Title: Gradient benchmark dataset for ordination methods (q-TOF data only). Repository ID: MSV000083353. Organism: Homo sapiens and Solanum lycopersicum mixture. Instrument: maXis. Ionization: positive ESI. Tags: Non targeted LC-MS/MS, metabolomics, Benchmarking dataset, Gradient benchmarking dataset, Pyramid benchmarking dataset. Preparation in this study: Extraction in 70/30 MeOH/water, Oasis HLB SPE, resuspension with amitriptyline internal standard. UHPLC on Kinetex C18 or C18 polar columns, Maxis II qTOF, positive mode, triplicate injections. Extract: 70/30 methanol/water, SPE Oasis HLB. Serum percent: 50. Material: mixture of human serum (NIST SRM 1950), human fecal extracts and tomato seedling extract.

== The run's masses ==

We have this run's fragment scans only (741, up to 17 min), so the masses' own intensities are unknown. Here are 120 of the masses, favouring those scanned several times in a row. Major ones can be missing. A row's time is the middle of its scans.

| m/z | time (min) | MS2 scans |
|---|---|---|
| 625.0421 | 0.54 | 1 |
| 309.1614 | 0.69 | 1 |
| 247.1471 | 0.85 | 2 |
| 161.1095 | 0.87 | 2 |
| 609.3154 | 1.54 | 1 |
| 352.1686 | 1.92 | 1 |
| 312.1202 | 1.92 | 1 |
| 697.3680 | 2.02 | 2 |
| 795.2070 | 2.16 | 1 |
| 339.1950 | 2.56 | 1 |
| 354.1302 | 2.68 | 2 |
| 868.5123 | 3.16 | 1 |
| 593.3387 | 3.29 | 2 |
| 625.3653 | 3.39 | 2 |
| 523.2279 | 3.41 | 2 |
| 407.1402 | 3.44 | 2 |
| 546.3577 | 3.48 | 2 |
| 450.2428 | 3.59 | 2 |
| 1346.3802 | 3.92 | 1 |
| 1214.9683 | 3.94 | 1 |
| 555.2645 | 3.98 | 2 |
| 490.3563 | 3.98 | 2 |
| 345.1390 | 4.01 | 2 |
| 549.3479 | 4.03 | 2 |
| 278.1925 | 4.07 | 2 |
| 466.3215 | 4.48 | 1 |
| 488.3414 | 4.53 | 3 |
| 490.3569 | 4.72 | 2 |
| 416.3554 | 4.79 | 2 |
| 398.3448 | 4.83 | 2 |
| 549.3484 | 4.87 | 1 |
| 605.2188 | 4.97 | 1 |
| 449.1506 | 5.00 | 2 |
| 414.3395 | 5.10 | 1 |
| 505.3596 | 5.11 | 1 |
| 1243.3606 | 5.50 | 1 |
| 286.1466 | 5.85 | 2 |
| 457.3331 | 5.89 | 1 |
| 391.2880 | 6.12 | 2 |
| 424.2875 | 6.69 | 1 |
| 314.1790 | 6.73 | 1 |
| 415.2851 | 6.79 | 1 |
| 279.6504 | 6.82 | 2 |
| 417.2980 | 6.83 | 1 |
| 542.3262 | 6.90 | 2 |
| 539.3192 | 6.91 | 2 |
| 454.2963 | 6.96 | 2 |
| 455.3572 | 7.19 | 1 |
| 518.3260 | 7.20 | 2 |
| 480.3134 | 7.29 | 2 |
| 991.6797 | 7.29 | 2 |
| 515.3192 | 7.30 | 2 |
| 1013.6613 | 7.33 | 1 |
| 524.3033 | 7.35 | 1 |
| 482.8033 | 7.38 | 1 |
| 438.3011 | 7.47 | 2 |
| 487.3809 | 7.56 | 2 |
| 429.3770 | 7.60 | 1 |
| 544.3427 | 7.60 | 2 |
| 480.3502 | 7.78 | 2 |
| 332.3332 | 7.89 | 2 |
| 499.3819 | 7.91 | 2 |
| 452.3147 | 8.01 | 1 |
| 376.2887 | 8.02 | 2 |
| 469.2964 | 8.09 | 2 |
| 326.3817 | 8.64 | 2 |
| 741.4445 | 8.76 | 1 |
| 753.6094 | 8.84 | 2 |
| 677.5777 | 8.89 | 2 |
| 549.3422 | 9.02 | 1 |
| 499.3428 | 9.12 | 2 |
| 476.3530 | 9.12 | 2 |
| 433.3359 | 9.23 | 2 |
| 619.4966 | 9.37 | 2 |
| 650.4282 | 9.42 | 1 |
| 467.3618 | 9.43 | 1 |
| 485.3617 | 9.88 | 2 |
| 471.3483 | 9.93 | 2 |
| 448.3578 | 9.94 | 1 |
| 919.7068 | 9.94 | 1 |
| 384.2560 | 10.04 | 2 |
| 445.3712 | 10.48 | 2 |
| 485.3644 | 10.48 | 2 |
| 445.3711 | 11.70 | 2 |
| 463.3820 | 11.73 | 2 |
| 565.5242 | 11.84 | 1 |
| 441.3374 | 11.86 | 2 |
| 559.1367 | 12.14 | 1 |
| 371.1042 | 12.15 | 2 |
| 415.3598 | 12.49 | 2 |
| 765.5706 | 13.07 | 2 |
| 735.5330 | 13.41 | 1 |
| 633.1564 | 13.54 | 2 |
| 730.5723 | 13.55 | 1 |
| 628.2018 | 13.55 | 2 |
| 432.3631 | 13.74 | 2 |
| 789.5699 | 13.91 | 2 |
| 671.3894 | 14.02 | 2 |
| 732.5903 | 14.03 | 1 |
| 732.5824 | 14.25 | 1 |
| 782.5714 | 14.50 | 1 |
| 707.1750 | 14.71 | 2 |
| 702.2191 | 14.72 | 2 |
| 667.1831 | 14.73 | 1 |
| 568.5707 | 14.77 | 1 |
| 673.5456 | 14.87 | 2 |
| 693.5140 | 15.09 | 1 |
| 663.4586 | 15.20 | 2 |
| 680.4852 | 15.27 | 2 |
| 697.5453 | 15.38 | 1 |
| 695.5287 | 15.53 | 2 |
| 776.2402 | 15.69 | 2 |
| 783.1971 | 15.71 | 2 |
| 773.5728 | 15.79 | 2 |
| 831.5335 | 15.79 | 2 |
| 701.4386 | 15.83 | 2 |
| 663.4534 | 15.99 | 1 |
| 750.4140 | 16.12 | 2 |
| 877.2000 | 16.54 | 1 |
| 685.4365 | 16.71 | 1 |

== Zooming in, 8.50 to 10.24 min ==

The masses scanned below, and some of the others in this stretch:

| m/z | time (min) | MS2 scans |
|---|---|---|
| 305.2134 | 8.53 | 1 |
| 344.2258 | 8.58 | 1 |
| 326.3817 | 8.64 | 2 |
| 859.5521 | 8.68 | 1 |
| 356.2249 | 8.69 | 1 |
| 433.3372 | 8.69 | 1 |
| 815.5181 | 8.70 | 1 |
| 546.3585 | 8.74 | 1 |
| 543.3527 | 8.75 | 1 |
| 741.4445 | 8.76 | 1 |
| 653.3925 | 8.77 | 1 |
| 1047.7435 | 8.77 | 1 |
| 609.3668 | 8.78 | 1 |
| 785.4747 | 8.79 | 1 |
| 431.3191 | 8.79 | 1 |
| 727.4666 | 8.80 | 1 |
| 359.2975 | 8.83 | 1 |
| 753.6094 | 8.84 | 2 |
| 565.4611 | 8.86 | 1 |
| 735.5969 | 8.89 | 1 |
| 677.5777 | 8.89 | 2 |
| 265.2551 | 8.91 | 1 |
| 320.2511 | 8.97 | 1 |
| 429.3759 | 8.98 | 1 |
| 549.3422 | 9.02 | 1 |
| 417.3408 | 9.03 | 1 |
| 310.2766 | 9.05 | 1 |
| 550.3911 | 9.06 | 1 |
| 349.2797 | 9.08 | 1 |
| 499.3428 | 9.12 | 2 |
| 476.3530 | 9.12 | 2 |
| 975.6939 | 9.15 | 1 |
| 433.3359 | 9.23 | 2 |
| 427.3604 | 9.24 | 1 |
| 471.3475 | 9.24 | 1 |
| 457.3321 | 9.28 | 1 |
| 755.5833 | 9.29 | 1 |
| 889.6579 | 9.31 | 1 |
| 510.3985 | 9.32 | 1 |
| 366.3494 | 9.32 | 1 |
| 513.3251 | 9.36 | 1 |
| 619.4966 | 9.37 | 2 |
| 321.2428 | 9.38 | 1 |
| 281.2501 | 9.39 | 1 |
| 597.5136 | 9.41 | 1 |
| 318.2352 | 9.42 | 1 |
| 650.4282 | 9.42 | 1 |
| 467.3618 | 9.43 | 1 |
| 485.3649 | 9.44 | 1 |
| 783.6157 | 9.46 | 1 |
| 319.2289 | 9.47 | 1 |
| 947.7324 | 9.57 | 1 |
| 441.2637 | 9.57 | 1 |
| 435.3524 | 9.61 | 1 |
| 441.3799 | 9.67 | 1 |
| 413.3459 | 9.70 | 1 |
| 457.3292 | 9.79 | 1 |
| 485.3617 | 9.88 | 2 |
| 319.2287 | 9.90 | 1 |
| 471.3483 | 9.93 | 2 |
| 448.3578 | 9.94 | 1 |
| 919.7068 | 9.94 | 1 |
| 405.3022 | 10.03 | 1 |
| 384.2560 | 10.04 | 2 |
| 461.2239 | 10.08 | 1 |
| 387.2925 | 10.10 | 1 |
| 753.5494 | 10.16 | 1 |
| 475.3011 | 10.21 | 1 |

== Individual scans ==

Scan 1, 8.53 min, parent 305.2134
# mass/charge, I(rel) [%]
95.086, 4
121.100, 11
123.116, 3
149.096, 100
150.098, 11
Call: Best ion formula, uncertain: C19H29O3+. The call may need more than this one scan.
Peak assignments:
m/z 149.096 C10H13O+
m/z 95.086 C7H11+

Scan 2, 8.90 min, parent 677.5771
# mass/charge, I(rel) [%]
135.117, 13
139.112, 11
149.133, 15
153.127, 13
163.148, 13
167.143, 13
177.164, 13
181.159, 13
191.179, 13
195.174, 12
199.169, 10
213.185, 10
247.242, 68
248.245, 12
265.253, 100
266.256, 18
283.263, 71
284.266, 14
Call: Tentative formulas, best first: C42H77O6+, score 0.78. The first would be C42H76O6 as [M+H]+. Assuming C42H77O6+: fragments: 283.263 C18H35O2+, 265.253 C18H33O+, 247.242 C18H31+, 213.185 C13H25O2+, 199.169 C12H23O2+, 195.174 C13H23O+, 191.179 C14H23+, 181.159 C12H21O+, 177.164 C13H21+, 167.143 C11H19O+, 163.148 C12H19+, 153.127 C10H17O+, 149.133 C11H17+, 139.112 C9H15O+, 135.117 C10H15+.

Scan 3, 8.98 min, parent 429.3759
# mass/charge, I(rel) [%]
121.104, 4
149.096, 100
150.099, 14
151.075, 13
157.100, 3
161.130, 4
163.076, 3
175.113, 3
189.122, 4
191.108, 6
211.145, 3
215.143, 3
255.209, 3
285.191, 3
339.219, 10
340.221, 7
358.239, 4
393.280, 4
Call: Best ion formula, uncertain: C29H49O2+. This scan alone may not settle the call.
Peak assignments:
m/z 151.075 C9H11O2+
m/z 149.096 C10H13O+

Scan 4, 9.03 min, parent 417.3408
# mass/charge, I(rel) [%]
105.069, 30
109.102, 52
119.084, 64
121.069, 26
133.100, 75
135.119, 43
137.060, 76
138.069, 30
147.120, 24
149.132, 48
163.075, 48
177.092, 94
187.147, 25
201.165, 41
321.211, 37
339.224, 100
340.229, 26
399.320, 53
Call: Best ion formula, uncertain: C27H45O3+. Some main peaks are unassigned, so the spectrum may be mixed.

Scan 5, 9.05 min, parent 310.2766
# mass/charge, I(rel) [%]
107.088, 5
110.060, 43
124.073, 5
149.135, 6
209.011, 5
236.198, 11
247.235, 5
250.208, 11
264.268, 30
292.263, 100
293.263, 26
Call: Ion formula C19H36NO2+; adduct and structure open. This scan alone may not settle the call.
Peak assignments:
m/z 292.263 C19H34NO+ loss of H2O
m/z 264.268 C18H34N+ loss of CH2O2
m/z 110.060 C6H8NO+

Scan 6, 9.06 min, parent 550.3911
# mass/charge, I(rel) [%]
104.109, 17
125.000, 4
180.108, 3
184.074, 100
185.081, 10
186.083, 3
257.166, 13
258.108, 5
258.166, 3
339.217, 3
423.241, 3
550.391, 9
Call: Probably LPC 20:1 or its isomer PC O-20:1, C28H56NO7P, as [M+H]+.
Peak assignments:
m/z 550.391 C28H57NO7P+ (precursor)
m/z 185.081 C9H13O4+
m/z 184.074 C5H15NO4P+
m/z 125.000 C2H6O4P+

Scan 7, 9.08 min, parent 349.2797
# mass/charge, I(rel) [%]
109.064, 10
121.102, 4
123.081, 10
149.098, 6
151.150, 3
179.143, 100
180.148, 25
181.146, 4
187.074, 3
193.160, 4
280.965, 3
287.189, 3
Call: Low-mass fragments fit 123.081 C8H11O+. Tentative formulas, best first: C19H41O3S+, score 0.09.

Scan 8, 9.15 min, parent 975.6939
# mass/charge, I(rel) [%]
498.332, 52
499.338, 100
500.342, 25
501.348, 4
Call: Best ion formula, uncertain: C58H96NaO10+. Likely class: Prenol lipids.
Peak assignments:
m/z 498.332 C29H47NaO5+•

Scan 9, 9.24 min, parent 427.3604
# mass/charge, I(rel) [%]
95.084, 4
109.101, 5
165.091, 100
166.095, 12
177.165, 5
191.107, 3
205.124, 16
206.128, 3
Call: Best ion formula, uncertain: C29H47O2+. Likely class: Prenol lipids.
Peak assignments:
m/z 177.165 C13H21+
m/z 165.091 C10H13O2+
m/z 109.101 C8H13+
Possible structures for C29H46O2 [M+H]+ (probability):
CC(C)=CCCC(C)=CCCC(C)CCCC1(C)CCc2c(C)c(O)c(C)c(C)c2O1 0.45
CC(C)=CCCC(C)=CCCC(C)=CCCC(C)CCc1c(C)c(O)c(C)c(C)c1O 0.04
not listed 0.51

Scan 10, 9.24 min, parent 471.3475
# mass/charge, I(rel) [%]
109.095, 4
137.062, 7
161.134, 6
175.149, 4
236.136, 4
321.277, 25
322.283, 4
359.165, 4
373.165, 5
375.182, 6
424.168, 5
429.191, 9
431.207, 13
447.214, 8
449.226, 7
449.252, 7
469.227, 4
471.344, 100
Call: Ion formula C28H48NaO4+; adduct and structure open. Another ion of the same compound would help confirm this.

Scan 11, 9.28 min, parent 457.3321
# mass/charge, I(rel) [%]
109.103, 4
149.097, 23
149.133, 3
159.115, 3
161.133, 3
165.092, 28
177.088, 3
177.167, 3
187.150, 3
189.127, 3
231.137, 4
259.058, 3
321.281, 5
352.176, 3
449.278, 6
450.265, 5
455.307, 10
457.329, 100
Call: Low-mass fragments fit 161.133 C12H17+, 149.133 C11H17+.

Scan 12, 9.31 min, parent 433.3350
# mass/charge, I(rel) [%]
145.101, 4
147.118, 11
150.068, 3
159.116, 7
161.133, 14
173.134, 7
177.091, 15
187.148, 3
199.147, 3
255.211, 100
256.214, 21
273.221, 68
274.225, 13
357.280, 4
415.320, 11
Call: Tentatively Barbourgenin, CC1C2C(CC3C4CCC5CC(O)CCC5(C)C4CCC32C)OC12CCC(CO)CO2 or a related isomer (C27H44O4, [M+H]+).
Peak assignments:
m/z 415.320 C27H43O3+ loss of H2O
m/z 357.280 C24H37O2+ loss of C3H8O2
m/z 273.221 C19H29O+
m/z 255.211 C19H27+
m/z 177.091 C11H13O2+
m/z 161.133 C12H17+
m/z 159.116 C12H15+
m/z 147.118 C11H15+
m/z 145.101 C11H13+

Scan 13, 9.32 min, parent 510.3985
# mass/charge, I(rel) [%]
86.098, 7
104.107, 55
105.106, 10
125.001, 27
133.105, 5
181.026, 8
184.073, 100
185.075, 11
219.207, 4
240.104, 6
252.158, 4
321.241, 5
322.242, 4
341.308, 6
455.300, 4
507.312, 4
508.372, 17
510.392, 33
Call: C26H57NO6P+; most likely C26H56NO6P as [M+H]+. No structure assigned. Likely class: Glycerophospholipids. This scan alone may not settle the call.
Peak assignments:
m/z 510.392 C26H57NO6P+ (precursor)
m/z 184.073 C5H15NO4P+
m/z 181.026 C5H10O5P+
m/z 104.107 C5H14NO+

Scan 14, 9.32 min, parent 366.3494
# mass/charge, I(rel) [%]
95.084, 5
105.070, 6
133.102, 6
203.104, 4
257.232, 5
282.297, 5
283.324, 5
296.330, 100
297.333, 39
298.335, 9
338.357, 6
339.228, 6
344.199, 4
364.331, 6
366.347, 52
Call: Low-mass fragments fit 133.102 C10H13+, 105.070 C8H9+.

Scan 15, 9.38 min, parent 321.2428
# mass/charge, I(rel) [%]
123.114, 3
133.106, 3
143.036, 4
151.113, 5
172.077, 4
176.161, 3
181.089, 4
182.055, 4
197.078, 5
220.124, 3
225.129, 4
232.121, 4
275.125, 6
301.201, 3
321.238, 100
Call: Ion formula C18H34NaO3+; adduct and structure open. Another ion of the same compound would help confirm this.

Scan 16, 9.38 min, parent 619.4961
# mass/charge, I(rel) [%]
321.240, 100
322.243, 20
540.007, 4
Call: Best ion formula, uncertain: C36H68NaO6+.
Peak assignments:
m/z 321.240 C18H34NaO3+

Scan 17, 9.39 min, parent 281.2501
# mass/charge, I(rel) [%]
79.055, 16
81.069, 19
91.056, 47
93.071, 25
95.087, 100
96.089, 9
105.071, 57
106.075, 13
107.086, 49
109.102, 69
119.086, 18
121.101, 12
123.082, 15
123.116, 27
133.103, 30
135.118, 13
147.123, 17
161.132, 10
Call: Ion formula C18H33O2+; adduct and structure open. This scan alone may not settle the call.

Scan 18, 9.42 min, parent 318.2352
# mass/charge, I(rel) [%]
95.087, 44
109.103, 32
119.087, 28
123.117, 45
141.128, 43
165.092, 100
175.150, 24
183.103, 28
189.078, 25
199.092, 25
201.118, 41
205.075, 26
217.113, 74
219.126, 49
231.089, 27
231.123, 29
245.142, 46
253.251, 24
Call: Not annotated.

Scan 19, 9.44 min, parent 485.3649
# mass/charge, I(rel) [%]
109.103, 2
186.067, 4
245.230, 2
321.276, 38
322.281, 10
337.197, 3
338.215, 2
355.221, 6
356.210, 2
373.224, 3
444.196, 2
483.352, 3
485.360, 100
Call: Best ion formula, uncertain: C29H50NaO4+. Another ion of the same compound would help confirm this.
Peak assignments:
m/z 485.360 C29H50NaO4+ (precursor)
m/z 321.276 C19H38NaO2+

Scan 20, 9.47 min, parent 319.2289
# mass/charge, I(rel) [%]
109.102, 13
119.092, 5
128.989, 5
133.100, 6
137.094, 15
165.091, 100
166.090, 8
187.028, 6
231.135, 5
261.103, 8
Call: C20H31O3+; most likely C20H30O3 as [M+H]+. No structure assigned. Likely class: Benzopyrans. This scan alone may not settle the call.
Peak assignments:
m/z 165.091 C10H13O2+
m/z 109.102 C8H13+
Possible structures for C20H30O3 [M+H]+ (probability):
CC(=O)C(C)CCCC1(C)CCc2c(C)c(O)c(C)c(C)c2O1 0.43
CCCCCCC1(C)CCc2c(C=O)c(OC)c(C)c(C)c2O1 0.13
Cc1c(C)c2c(c(C)c1O)CCC(C)(CC1CC(C)CCO1)O2 0.07
Cc1c(C)c2c(c(C)c1O)CC(C)C(C)(C1CC(C)CCO1)O2 0.04
not listed 0.33

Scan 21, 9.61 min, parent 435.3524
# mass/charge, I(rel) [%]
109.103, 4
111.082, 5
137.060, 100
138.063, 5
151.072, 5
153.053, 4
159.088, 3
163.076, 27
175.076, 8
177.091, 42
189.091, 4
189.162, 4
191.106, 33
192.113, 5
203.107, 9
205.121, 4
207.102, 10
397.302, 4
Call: C27H47O4+; most likely C27H46O4 as [M+H]+. No structure assigned.
Peak assignments:
m/z 207.102 C12H15O3+
m/z 203.107 C13H15O2+
m/z 191.106 C12H15O2+
m/z 177.091 C11H13O2+
m/z 175.076 C11H11O2+
m/z 163.076 C10H11O2+
m/z 137.060 C8H9O2+

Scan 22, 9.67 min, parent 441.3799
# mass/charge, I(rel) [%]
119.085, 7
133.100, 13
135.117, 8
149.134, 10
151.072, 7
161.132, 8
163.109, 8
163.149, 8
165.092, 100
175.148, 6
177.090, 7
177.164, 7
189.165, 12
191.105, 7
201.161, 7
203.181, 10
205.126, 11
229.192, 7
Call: Low-mass fragments fit 135.117 C10H15+, 119.085 C9H11+.

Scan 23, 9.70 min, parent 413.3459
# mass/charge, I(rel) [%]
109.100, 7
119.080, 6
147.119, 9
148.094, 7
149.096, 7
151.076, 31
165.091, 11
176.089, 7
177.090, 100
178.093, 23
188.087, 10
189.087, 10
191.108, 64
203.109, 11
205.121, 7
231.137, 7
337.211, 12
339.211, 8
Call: Unassigned.

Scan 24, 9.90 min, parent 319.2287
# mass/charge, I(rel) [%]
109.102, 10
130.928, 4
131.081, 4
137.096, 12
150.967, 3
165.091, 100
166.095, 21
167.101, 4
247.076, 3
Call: C20H31O3+; most likely C20H30O3 as [M+H]+. No structure assigned. This scan alone may not settle the call.
Peak assignments:
m/z 165.091 C10H13O2+
m/z 137.096 C9H13O+
m/z 109.102 C8H13+
Possible structures for C20H30O3 [M+H]+ (probability):
CC(=O)C(C)CCCC1(C)CCc2c(C)c(O)c(C)c(C)c2O1 0.39
CCCCCCC1(C)CCc2c(C=O)c(OC)c(C)c(C)c2O1 0.11
Cc1c(C)c2c(c(C)c1O)CCC(C)(CC1CC(C)CCO1)O2 0.06
Cc1c(C)c2c(c(C)c1O)CC(C)C(C)(C1CC(C)CCO1)O2 0.03
not listed 0.41

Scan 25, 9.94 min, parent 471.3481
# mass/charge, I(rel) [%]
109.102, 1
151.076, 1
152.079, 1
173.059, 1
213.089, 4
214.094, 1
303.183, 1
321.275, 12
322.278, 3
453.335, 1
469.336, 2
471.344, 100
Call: C28H48NaO4+; most likely C28H48O4 as [M+Na]+. No structure assigned.
Peak assignments:
m/z 471.344 C28H48NaO4+ (precursor)
m/z 453.335 C28H46NaO3+ loss of H2O
m/z 321.275 C19H38NaO2+
m/z 213.089 C12H14NaO2+
m/z 173.059 C11H9O2+
m/z 151.076 C9H11O2+
m/z 109.102 C8H13+
Possible structures for C28H48O4 [M+Na]+ (probability):
Cc1c(O)cc2c(c1C)OC(C)(CCCC(C)CCCC(C)(O)CCCC(C)(C)O)CC2 (in silico) 0.14
not listed 0.86

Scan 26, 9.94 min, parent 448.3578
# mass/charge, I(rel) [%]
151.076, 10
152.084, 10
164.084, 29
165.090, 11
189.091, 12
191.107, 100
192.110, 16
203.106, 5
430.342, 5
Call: Low-mass fragments fit 151.076 C9H11O2+. Tentative formulas, best first: C26H46N3O3+, score 0.14.

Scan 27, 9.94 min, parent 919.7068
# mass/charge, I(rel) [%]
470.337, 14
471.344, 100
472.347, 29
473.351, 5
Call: Appears at about the same time as scan 25, and together they fit one molecule, C28H48O4, as [M+Na]+ there and [2M+Na]+ here. So this ion is probably C56H96NaO8+.
Peak assignments:
m/z 471.344 C28H48NaO4+

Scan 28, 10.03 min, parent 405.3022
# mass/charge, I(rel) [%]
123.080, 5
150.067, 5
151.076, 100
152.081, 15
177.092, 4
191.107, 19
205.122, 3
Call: Tentatively 11'-Carboxy-gamma-chromanol, Cc1c(O)cc2c(c1C)OC(C)(CCCC(C)CCCC(C)CCC(=O)O)CC2 or a related isomer (C25H40O4, [M+H]+).
Peak assignments:
m/z 191.107 C12H15O2+
m/z 151.076 C9H11O2+
m/z 123.080 C8H11O+
Possible structures for C25H40O4 [M+H]+ (probability):
11'-Carboxy-gamma-chromanol, Cc1c(O)cc2c(c1C)OC(C)(CCCC(C)CCCC(C)CCC(=O)O)CC2 0.46
not listed 0.54

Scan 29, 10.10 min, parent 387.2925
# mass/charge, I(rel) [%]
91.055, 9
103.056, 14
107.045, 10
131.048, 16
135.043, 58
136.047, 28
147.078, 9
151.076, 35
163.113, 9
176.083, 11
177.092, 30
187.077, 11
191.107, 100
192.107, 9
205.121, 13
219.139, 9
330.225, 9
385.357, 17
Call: Ion formula C25H39O3+; adduct and structure open. This scan alone may not settle the call.
Peak assignments:
m/z 191.107 C12H15O2+
m/z 177.092 C11H13O2+
m/z 176.083 C11H12O2+•
m/z 163.113 C11H15O+
m/z 151.076 C9H11O2+
m/z 91.055 C7H7+
Possible structures for C25H38O3 [M+H]+ (probability):
Dexanabinol, CCCCCCC(C)(C)c1cc(O)c2c(c1)OC(C)(C)C1CC=C(CO)CC21 0.24
CCCCCCC(C)(C)c1cc(O)c2c(c1)OC(C)(C)C1CCC(C=O)CC21 0.05
18-(1,3-benzodioxol-5-yl)octadec-17-en-2-one, CC(=O)CCCCCCCCCCCCCCC=Cc1ccc2c(c1)OCO2 0.03
not listed 0.68

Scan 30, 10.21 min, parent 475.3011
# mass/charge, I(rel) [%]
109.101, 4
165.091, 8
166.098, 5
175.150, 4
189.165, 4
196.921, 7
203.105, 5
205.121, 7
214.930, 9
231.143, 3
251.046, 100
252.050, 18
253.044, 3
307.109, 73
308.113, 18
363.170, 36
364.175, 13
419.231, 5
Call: [M+H]+ of C28H43O4P; best candidate, uncertain: bis(2,4-ditert-butylphenyl) hydrogen phosphate, CC(C)(C)c1ccc(OP(=O)(O)Oc2ccc(C(C)(C)C)cc2C(C)(C)C)c(C(C)(C)C)c1. Likely class: Organic phosphoric acids and derivatives. This scan alone may not settle the call.
Peak assignments:
m/z 307.109 C16H20O4P+
m/z 251.046 C12H12O4P+
m/z 109.101 C8H13+
Possible structures for C28H43O4P [M+H]+ (probability):
bis(2,4-ditert-butylphenyl) hydrogen phosphate, CC(C)(C)c1ccc(OP(=O)(O)Oc2ccc(C(C)(C)C)cc2C(C)(C)C)c(C(C)(C)C)c1 0.54
not listed 0.46

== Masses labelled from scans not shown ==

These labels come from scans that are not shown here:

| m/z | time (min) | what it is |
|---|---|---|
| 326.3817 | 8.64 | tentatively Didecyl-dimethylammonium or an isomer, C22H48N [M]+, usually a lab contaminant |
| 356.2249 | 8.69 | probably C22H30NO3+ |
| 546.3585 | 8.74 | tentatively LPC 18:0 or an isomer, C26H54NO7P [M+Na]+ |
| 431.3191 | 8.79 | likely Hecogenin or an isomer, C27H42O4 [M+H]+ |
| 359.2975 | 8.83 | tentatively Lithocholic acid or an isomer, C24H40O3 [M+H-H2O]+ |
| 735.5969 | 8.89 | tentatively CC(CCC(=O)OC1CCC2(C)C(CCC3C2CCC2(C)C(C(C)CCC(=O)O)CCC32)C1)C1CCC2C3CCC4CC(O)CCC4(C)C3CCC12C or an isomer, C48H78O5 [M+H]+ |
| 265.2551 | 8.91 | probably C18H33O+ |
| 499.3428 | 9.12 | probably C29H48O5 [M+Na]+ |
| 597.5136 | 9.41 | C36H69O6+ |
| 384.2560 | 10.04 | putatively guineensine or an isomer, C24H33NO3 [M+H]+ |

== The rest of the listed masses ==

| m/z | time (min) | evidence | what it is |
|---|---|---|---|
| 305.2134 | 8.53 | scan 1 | tentatively C19H29O3+ |
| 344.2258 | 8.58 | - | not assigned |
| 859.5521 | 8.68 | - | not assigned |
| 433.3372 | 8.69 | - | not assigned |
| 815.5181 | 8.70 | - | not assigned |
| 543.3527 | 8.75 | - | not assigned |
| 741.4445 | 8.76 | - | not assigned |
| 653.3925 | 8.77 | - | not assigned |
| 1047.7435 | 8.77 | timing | probably [2M+H]+ of the molecule that gives 546.3585 (tentatively LPC 18:0 or an isomer) |
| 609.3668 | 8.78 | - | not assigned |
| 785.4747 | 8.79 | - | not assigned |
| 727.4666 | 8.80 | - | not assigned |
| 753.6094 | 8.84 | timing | probably [2M+H]+ of the molecule that gives 359.2975 (tentatively Lithocholic acid or an isomer) |
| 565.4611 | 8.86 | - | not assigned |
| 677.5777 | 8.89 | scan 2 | not assigned |
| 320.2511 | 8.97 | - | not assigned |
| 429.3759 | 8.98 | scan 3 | tentatively C29H49O2+ |
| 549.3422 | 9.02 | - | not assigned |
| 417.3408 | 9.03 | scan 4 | tentatively C27H45O3+ (the spectrum may be mixed) |
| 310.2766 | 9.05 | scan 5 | probably C19H36NO2+ |
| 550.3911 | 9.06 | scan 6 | likely LPC 20:1 or its isomer PC O-20:1, C28H56NO7P [M+H]+ |
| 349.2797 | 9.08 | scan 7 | not assigned |
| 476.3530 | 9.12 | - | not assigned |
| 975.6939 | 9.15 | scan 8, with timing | probably [2M+Na]+ of the molecule that gives 499.3428 (C29H48O5) |
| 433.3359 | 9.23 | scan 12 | tentatively Barbourgenin or an isomer, C27H44O4 [M+H]+ |
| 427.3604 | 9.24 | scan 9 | tentatively C29H47O2+ |
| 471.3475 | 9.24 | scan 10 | probably C28H48NaO4+ |
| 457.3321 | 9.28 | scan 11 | not assigned |
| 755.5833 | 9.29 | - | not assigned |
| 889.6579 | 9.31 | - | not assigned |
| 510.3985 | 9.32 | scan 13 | probably C26H56NO6P [M+H]+ |
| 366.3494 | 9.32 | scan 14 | not assigned |
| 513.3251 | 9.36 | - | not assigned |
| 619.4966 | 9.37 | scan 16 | tentatively C36H68NaO6+ |
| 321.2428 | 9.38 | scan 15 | probably C18H34NaO3+ |
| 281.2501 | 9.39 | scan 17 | probably C18H33O2+ |
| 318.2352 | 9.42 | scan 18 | not assigned |
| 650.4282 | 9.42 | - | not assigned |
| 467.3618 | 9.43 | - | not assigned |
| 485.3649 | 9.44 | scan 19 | tentatively C29H50NaO4+ |
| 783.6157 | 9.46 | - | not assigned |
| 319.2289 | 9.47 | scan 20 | probably C20H30O3 [M+H]+ |
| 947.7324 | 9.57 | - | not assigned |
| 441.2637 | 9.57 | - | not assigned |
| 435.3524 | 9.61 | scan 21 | probably C27H46O4 [M+H]+ |
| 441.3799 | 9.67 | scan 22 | not assigned |
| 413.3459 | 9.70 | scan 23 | not assigned |
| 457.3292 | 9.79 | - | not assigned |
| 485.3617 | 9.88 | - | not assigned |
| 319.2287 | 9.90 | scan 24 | probably C20H30O3 [M+H]+ |
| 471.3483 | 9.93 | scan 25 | probably C28H48O4 [M+Na]+ |
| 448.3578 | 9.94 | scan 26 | not assigned |
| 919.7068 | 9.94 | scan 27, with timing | probably [2M+Na]+ of the molecule that gives 471.3483 (C28H48O4) |
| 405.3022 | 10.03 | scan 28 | tentatively 11'-Carboxy-gamma-chromanol or an isomer, C25H40O4 [M+H]+ |
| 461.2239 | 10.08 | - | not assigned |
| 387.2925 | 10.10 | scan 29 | probably C25H39O3+ |
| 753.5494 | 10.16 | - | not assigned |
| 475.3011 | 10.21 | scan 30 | tentatively bis(2,4-ditert-butylphenyl) hydrogen phosphate, C28H43O4P [M+H]+, usually a lab contaminant |

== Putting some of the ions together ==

- At 8.74 min, 2 masses probably come from one molecule, tentatively LPC 18:0 or an isomer (C26H54NO7P): 546.3585 [M+Na]+ and 1047.7435 [2M+H]+.
- At 8.83 min, 2 masses probably come from one molecule, tentatively Lithocholic acid or an isomer (C24H40O3): 359.2975 [M+H-H2O]+ and 753.6094 [2M+H]+.
- At 9.12 min, 2 masses probably come from one molecule, C29H48O5: 499.3428 [M+Na]+ and 975.6939 [2M+Na]+.
- At 9.93 min, 2 masses probably come from one molecule, C28H48O4: 471.3483 [M+Na]+ and 919.7068 [2M+Na]+.